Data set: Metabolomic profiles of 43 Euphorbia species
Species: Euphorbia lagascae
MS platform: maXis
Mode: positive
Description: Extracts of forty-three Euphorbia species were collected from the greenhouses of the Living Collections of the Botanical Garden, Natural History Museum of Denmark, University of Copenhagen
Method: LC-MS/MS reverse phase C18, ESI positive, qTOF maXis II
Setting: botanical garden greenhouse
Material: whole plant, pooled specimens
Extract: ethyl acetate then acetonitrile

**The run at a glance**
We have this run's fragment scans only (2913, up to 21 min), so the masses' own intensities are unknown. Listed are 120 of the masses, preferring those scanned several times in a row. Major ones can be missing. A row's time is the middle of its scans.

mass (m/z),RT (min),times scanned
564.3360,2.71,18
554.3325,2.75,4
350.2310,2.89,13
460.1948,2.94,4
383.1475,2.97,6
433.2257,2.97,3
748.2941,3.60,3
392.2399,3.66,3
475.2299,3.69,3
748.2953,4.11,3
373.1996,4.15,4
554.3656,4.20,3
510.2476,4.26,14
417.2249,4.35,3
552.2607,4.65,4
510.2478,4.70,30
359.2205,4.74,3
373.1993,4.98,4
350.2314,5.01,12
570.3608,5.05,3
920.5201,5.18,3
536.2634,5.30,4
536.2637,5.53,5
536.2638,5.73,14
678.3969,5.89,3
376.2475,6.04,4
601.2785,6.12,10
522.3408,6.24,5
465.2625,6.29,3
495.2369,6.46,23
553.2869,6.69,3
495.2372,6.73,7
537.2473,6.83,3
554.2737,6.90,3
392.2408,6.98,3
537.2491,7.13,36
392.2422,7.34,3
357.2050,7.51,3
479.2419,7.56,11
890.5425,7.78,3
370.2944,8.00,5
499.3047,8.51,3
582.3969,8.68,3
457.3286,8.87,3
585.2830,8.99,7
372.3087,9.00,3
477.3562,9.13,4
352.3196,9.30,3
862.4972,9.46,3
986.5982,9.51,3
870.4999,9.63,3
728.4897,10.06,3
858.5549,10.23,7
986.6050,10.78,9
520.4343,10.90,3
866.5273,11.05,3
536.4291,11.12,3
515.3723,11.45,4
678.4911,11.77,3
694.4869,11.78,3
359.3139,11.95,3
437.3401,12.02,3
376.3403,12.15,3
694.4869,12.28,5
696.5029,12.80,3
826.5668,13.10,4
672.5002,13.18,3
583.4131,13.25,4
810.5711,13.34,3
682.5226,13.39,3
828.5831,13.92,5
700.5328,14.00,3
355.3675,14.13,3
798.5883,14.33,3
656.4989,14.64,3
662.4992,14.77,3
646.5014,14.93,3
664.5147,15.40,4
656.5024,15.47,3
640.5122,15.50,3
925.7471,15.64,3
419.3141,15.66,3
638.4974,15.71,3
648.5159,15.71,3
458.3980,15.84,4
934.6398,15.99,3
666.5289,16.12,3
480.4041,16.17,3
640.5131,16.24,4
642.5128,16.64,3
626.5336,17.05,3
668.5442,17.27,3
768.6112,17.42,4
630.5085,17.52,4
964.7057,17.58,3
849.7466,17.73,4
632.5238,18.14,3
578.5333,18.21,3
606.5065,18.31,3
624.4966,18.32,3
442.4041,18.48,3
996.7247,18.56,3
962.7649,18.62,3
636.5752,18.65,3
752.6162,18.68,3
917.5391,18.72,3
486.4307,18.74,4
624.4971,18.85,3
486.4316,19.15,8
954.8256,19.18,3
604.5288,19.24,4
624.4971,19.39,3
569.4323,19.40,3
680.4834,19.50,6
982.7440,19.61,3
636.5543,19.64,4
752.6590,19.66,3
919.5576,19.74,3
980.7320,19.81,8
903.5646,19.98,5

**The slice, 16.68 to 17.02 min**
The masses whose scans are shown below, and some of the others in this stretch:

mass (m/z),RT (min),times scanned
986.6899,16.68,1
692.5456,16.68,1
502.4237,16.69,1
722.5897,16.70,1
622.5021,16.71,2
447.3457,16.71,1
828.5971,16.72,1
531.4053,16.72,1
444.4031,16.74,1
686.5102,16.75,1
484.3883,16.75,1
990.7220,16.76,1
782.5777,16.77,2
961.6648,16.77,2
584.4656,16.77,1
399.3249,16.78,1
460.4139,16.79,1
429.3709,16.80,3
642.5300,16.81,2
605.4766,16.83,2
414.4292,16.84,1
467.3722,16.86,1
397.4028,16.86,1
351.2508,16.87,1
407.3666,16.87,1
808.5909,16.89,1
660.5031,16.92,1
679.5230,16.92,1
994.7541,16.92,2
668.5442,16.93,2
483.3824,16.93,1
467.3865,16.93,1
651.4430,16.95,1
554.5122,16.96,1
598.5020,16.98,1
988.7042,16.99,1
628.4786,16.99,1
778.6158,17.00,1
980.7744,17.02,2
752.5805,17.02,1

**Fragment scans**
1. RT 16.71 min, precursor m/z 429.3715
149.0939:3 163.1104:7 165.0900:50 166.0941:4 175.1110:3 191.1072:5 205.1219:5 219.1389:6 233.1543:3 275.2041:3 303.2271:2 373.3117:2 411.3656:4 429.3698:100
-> Ion formula C29H49O2+; adduct and structure open. Estimated probability 0.96.
Peak formulas, by exact mass: m/z 429.3698 precursor; m/z 175.1110 C12H15O+; m/z 165.0900 C10H13O2+; m/z 163.1104 C11H15O+

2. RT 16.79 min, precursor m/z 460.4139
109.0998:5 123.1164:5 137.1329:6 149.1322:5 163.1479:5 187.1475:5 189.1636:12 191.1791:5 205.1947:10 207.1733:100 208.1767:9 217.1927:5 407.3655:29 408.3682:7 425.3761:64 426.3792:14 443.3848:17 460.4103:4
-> Likely formula C30H50O2 ([M+NH4]+, ion C30H54NO2+). Estimated probability 0.99.
Peak formulas, by exact mass: m/z 460.4103 precursor; m/z 443.3848 C30H51O2+; m/z 425.3761 C30H49O+; m/z 407.3655 C30H47+; m/z 217.1927 C16H25+; m/z 207.1733 C14H23O+; m/z 187.1475 C14H19+; m/z 163.1479 C12H19+; m/z 123.1164 C9H15+; m/z 109.0998 C8H13+

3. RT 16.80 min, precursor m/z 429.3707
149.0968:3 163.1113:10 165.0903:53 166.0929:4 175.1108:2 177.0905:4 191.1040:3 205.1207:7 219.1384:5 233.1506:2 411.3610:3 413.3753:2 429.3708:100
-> Ion formula C29H49O2+; adduct and structure open. Estimated probability 0.98. Class: Prenol lipids.
Peak formulas, by exact mass: m/z 429.3708 precursor; m/z 411.3610 C29H47O+; m/z 233.1506 C15H21O2+; m/z 205.1207 C13H17O2+; m/z 177.0905 C11H13O2+; m/z 175.1108 C12H15O+; m/z 165.0903 C10H13O2+; m/z 163.1113 C11H15O+

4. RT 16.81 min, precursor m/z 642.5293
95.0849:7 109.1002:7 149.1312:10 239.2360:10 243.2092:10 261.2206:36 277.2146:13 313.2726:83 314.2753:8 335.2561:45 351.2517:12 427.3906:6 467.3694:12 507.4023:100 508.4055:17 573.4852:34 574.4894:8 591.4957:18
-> Tentative composition C37H72NO7+. Estimated probability 0.56.
Peak formulas, by exact mass: m/z 467.3694 C28H51O5+; m/z 351.2517 C21H35O4+; m/z 335.2561 C21H35O3+; m/z 313.2726 C19H37O3+; m/z 277.2146 C18H29O2+; m/z 261.2206 C18H29O+; m/z 243.2092 C18H27+; m/z 239.2360 C16H31O+; m/z 109.1002 C8H13+; m/z 95.0849 C7H11+

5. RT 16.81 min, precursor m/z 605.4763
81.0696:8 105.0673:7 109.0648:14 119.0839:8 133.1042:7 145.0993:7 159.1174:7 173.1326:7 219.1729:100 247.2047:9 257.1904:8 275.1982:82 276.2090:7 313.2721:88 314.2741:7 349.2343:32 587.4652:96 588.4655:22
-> Tentative composition C37H65O6+.
Peak formulas, by exact mass: m/z 587.4652 C37H63O5+; m/z 349.2343 C21H33O4+; m/z 313.2721 C19H37O3+; m/z 275.1982 C18H27O2+; m/z 247.2047 C17H27O+; m/z 219.1729 C15H23O+; m/z 145.0993 C11H13+; m/z 119.0839 C9H11+; m/z 109.0648 C7H9O+; m/z 81.0696 C6H9+

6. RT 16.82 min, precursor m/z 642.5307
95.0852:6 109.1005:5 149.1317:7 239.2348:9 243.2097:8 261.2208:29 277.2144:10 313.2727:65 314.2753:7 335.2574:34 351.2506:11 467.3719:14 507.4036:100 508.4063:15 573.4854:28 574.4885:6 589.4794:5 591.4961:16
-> Tentative composition C37H72NO7+.

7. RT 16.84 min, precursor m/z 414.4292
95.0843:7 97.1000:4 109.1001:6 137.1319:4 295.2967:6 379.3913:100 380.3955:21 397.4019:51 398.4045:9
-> Likely formula C26H52O2 ([M+NH4]+, ion C26H56NO2+). Estimated probability 0.99. Class: Fatty Acyls.
Peak formulas, by exact mass: m/z 397.4019 C26H53O2+; m/z 379.3913 C26H51O+; m/z 137.1319 C10H17+; m/z 109.1001 C8H13+; m/z 97.1000 C7H13+; m/z 95.0843 C7H11+

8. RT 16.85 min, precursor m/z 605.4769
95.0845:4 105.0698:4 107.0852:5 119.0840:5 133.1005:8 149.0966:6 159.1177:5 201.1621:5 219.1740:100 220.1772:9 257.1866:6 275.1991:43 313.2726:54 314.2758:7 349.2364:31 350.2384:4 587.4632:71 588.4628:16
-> Ion formula C37H65O6+; adduct and structure open. Estimated probability 0.98.
Peak formulas, by exact mass: m/z 587.4632 C37H63O5+; m/z 349.2364 C21H33O4+; m/z 313.2726 C19H37O3+; m/z 275.1991 C18H27O2+; m/z 257.1866 C18H25O+; m/z 201.1621 C15H21+; m/z 119.0840 C9H11+; m/z 107.0852 C8H11+; m/z 105.0698 C8H9+; m/z 95.0845 C7H11+

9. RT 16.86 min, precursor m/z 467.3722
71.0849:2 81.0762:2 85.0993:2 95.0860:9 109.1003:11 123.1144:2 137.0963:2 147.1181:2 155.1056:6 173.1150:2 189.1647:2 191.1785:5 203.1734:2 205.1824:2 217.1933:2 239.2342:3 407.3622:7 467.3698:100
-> Tentative composition C28H51O5+. May be an in-source fragment.

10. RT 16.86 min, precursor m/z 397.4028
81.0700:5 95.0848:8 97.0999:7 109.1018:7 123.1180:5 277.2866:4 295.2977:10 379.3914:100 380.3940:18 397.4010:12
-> Elutes with scan 7, and the two masses fit one molecule, C26H52O2, as [M+NH4]+ there and [M+H]+ here. The ion is then C26H53O2+.
Peak formulas, by exact mass: m/z 397.4010 precursor; m/z 379.3914 C26H51O+; m/z 295.2977 C20H39O+; m/z 97.0999 C7H13+; m/z 95.0848 C7H11+; m/z 81.0700 C6H9+

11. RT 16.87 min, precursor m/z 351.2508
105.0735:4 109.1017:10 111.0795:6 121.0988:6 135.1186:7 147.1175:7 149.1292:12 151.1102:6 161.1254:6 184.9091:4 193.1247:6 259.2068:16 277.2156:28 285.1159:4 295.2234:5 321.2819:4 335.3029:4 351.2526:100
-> Tentative composition C21H35O4+.

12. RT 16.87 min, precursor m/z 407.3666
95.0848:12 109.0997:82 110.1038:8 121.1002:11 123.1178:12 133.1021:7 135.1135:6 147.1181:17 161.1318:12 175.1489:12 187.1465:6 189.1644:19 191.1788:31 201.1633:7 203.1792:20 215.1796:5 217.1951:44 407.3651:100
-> Tentative composition C30H47+. This scan alone may not settle the call. Estimated probability 0.83.
Possible structures (probability): 0.06 Betulin, C=C(C)C1CCC2(CO)CCC3(C)C(CCC4C5(C)CCC(O)C(C)(C)C5CCC43C)C12 as [M+H-2H2O]+; 0.04 Lupenone, C=C(C)C1CCC2(C)CCC3(C)C(CCC4C5(C)CCC(=O)C(C)(C)C5CCC43C)C12 as [M+H-H2O]+; 0.90 not listed
Peak formulas, by exact mass: m/z 407.3651 precursor; m/z 201.1633 C15H21+; m/z 191.1788 C14H23+; m/z 187.1465 C14H19+; m/z 109.0997 C8H13+; m/z 95.0848 C7H11+

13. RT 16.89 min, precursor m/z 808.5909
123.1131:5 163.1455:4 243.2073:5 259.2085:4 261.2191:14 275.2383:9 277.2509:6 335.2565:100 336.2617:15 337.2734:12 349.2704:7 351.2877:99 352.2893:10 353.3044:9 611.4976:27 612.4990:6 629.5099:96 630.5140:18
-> Level 3: MGDG 18:3_19:2 | C46H78O10 | [M+NH4]+.
Peak formulas, by exact mass: m/z 629.5099 C40H69O5+; m/z 611.4976 C40H67O4+; m/z 351.2877 C22H39O3+; m/z 349.2704 C22H37O3+; m/z 337.2734 C24H35N+•; m/z 335.2565 C21H35O3+; m/z 277.2509 C19H33O+; m/z 261.2191 C18H29O+

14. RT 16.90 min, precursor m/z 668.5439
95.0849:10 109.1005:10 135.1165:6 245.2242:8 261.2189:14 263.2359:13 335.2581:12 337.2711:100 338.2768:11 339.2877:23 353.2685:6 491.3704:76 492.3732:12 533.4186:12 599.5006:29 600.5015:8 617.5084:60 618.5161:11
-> Tentative composition C39H74NO7+.

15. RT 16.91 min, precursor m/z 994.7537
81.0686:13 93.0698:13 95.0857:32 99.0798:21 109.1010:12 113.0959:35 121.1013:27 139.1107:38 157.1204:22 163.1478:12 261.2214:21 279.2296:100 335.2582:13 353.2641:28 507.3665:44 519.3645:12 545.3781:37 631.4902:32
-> Fragments with one fitting formula: 113.0959 C7H13O+, 109.1010 C8H13+, 99.0798 C6H11O+, 93.0698 C7H9+, 81.0686 C6H9+. No formula scored well. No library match.

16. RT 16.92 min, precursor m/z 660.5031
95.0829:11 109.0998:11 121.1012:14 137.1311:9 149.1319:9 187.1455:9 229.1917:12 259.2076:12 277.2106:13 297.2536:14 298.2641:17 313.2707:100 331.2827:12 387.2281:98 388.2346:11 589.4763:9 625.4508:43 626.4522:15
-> Fragments with one fitting formula: 137.1311 C10H17+, 109.0998 C8H13+. No formula scored well. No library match.

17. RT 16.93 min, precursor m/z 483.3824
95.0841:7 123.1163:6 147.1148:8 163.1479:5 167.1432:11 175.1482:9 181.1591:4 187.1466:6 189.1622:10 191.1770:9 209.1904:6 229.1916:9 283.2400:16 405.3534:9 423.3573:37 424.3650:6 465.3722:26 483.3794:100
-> Ion formula C32H51O3+; adduct and structure open. This scan alone may not settle the call. Estimated probability 0.95.
Peak formulas, by exact mass: m/z 483.3794 precursor; m/z 424.3650 C30H48O+•; m/z 423.3573 C30H47O+; m/z 283.2400 C21H31+; m/z 191.1770 C14H23+; m/z 189.1622 C14H21+; m/z 187.1466 C14H19+; m/z 123.1163 C9H15+; m/z 95.0841 C7H11+

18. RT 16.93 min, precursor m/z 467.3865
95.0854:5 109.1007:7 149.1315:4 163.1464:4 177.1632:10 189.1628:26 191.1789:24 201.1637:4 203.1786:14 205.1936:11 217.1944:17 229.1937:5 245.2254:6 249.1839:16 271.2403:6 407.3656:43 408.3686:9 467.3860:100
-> Ion formula C32H51O2+; adduct and structure open. Estimated probability 1.00. Class: Prenol lipids.
Peak formulas, by exact mass: m/z 467.3860 precursor; m/z 407.3656 C30H47+; m/z 271.2403 C20H31+; m/z 249.1839 C16H25O2+; m/z 245.2254 C18H29+; m/z 229.1937 C17H25+; m/z 217.1944 C16H25+; m/z 205.1936 C15H25+; m/z 203.1786 C15H23+; m/z 191.1789 C14H23+; m/z 189.1628 C14H21+; m/z 177.1632 C13H21+; m/z 163.1464 C12H19+; m/z 109.1007 C8H13+; m/z 95.0854 C7H11+

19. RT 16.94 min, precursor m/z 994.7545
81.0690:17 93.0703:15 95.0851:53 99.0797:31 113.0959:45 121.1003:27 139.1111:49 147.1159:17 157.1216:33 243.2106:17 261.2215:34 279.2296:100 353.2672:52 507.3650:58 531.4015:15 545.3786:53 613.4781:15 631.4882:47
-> Fragments with one fitting formula: 157.1216 C9H17O2+, 139.1111 C9H15O+, 113.0959 C7H13O+, 95.0851 C7H11+, 81.0690 C6H9+. No formula scored well. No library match.

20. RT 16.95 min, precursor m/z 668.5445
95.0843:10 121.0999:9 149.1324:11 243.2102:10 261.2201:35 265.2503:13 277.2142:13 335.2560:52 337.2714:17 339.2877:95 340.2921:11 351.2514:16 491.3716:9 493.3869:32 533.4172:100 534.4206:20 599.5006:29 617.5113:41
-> Tentative composition C39H74NO7+. Estimated probability 0.73.
Peak formulas, by exact mass: m/z 493.3869 C30H53O5+; m/z 351.2514 C21H35O4+; m/z 339.2877 C21H39O3+; m/z 337.2714 C21H37O3+; m/z 335.2560 C21H35O3+; m/z 277.2142 C18H29O2+; m/z 265.2503 C18H33O+; m/z 261.2201 C18H29O+; m/z 243.2102 C18H27+; m/z 95.0843 C7H11+

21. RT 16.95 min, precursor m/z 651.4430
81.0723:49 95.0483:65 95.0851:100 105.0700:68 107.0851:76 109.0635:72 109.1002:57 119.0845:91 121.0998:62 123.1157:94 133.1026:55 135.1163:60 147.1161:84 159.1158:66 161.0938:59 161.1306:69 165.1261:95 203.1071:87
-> Tentative composition C37H63O9+. Estimated probability 0.89.
Peak formulas, by exact mass: m/z 165.1261 C11H17O+; m/z 159.1158 C12H15+; m/z 123.1157 C9H15+; m/z 119.0845 C9H11+; m/z 109.1002 C8H13+; m/z 109.0635 C7H9O+; m/z 107.0851 C8H11+; m/z 105.0700 C8H9+; m/z 95.0851 C7H11+; m/z 95.0483 C6H7O+

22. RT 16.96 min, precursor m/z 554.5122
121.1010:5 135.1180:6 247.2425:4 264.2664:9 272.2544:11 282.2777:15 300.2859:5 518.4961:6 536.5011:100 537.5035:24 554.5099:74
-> Neutral losses: H2O to 536.5011. Candidate ion formulas, none certain: C34H68NO4+, score 0.96. If right, neutral C34H67NO4, [M+H]+. Assuming C34H68NO4+: assigned product ions: 536.5011 C34H66NO3+, 300.2859 C18H38NO2+, 282.2777 C18H36NO+, 264.2664 C18H34N+. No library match.

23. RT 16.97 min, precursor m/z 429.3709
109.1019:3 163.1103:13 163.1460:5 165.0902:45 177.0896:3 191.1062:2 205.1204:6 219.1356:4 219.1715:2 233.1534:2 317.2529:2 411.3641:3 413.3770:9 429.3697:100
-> Ion formula C29H49O2+; adduct and structure open. Estimated probability 0.98. Class: Prenol lipids.
Peak formulas, by exact mass: m/z 429.3697 precursor; m/z 219.1715 C15H23O+; m/z 219.1356 C14H19O2+; m/z 205.1204 C13H17O2+; m/z 191.1062 C12H15O2+; m/z 177.0896 C11H13O2+; m/z 165.0902 C10H13O2+; m/z 163.1460 C12H19+; m/z 163.1103 C11H15O+

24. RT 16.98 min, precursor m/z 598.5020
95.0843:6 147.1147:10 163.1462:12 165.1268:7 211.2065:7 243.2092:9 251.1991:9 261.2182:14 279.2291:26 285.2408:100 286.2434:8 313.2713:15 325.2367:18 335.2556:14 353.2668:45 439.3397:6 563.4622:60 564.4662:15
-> Tentative composition C35H68NO6+.
Peak formulas, by exact mass: m/z 563.4622 C35H63O5+; m/z 439.3397 C26H47O5+; m/z 353.2668 C21H37O4+; m/z 325.2367 C22H31NO+•; m/z 313.2713 C19H37O3+; m/z 285.2408 C17H33O3+; m/z 279.2291 C18H31O2+; m/z 261.2182 C18H29O+; m/z 251.1991 C16H27O2+; m/z 243.2092 C18H27+; m/z 165.1268 C11H17O+; m/z 163.1462 C12H19+; m/z 95.0843 C7H11+

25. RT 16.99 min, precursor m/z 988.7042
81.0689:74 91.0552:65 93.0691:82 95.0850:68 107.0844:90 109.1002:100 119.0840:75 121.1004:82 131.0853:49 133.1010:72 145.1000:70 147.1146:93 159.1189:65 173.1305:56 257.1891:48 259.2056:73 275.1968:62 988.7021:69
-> Fragments with one fitting formula: 173.1305 C13H17+, 145.1000 C11H13+, 131.0853 C10H11+, 119.0840 C9H11+, 109.1002 C8H13+, 107.0844 C8H11+, 95.0850 C7H11+, 93.0691 C7H9+, 81.0689 C6H9+. No formula scored well. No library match.

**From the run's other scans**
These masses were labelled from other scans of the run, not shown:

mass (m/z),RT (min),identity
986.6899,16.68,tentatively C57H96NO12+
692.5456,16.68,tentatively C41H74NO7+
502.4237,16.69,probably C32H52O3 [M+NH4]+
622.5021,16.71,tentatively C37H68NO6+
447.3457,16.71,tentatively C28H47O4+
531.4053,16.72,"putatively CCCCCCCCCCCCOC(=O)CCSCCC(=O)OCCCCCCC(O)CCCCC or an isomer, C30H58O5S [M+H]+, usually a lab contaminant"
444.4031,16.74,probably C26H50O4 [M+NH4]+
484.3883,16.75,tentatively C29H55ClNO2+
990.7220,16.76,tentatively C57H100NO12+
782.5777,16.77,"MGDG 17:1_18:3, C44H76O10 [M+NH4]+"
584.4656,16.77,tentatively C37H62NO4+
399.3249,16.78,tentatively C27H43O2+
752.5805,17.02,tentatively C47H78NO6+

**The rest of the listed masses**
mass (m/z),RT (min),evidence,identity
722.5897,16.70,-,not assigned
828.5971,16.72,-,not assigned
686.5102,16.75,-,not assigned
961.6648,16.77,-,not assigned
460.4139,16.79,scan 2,probably C30H50O2 [M+NH4]+
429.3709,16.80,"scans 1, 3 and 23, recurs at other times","C29H49O2+ (perhaps background, or a peak's tail)"
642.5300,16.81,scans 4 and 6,tentatively C37H72NO7+
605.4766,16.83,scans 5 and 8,tentatively C37H65O6+
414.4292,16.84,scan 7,probably C26H52O2 [M+NH4]+
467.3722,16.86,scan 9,tentatively C28H51O5+
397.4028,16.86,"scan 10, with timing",probably [M+H]+ of the molecule that gives 414.4292 (C26H52O2)
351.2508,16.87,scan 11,tentatively C21H35O4+
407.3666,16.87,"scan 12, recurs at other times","tentatively C30H47+ (perhaps background, or a peak's tail)"
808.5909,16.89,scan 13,"MGDG 18:3_19:2, C46H78O10 [M+NH4]+"
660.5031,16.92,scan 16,not assigned
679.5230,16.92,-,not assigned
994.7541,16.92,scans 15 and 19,not assigned
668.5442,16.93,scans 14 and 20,tentatively C39H74NO7+
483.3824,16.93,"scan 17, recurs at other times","probably C32H51O3+ (perhaps background, or a peak's tail)"
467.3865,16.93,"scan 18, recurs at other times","C32H51O2+ (perhaps background, or a peak's tail)"
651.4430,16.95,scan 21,tentatively C37H63O9+
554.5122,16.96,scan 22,not assigned
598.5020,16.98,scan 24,tentatively C35H68NO6+
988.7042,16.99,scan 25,not assigned
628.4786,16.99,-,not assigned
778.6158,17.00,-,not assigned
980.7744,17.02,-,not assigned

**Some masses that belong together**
- At 16.84 min, 2 masses probably come from one molecule, C26H52O2: 414.4292 [M+NH4]+ and 397.4028 [M+H]+.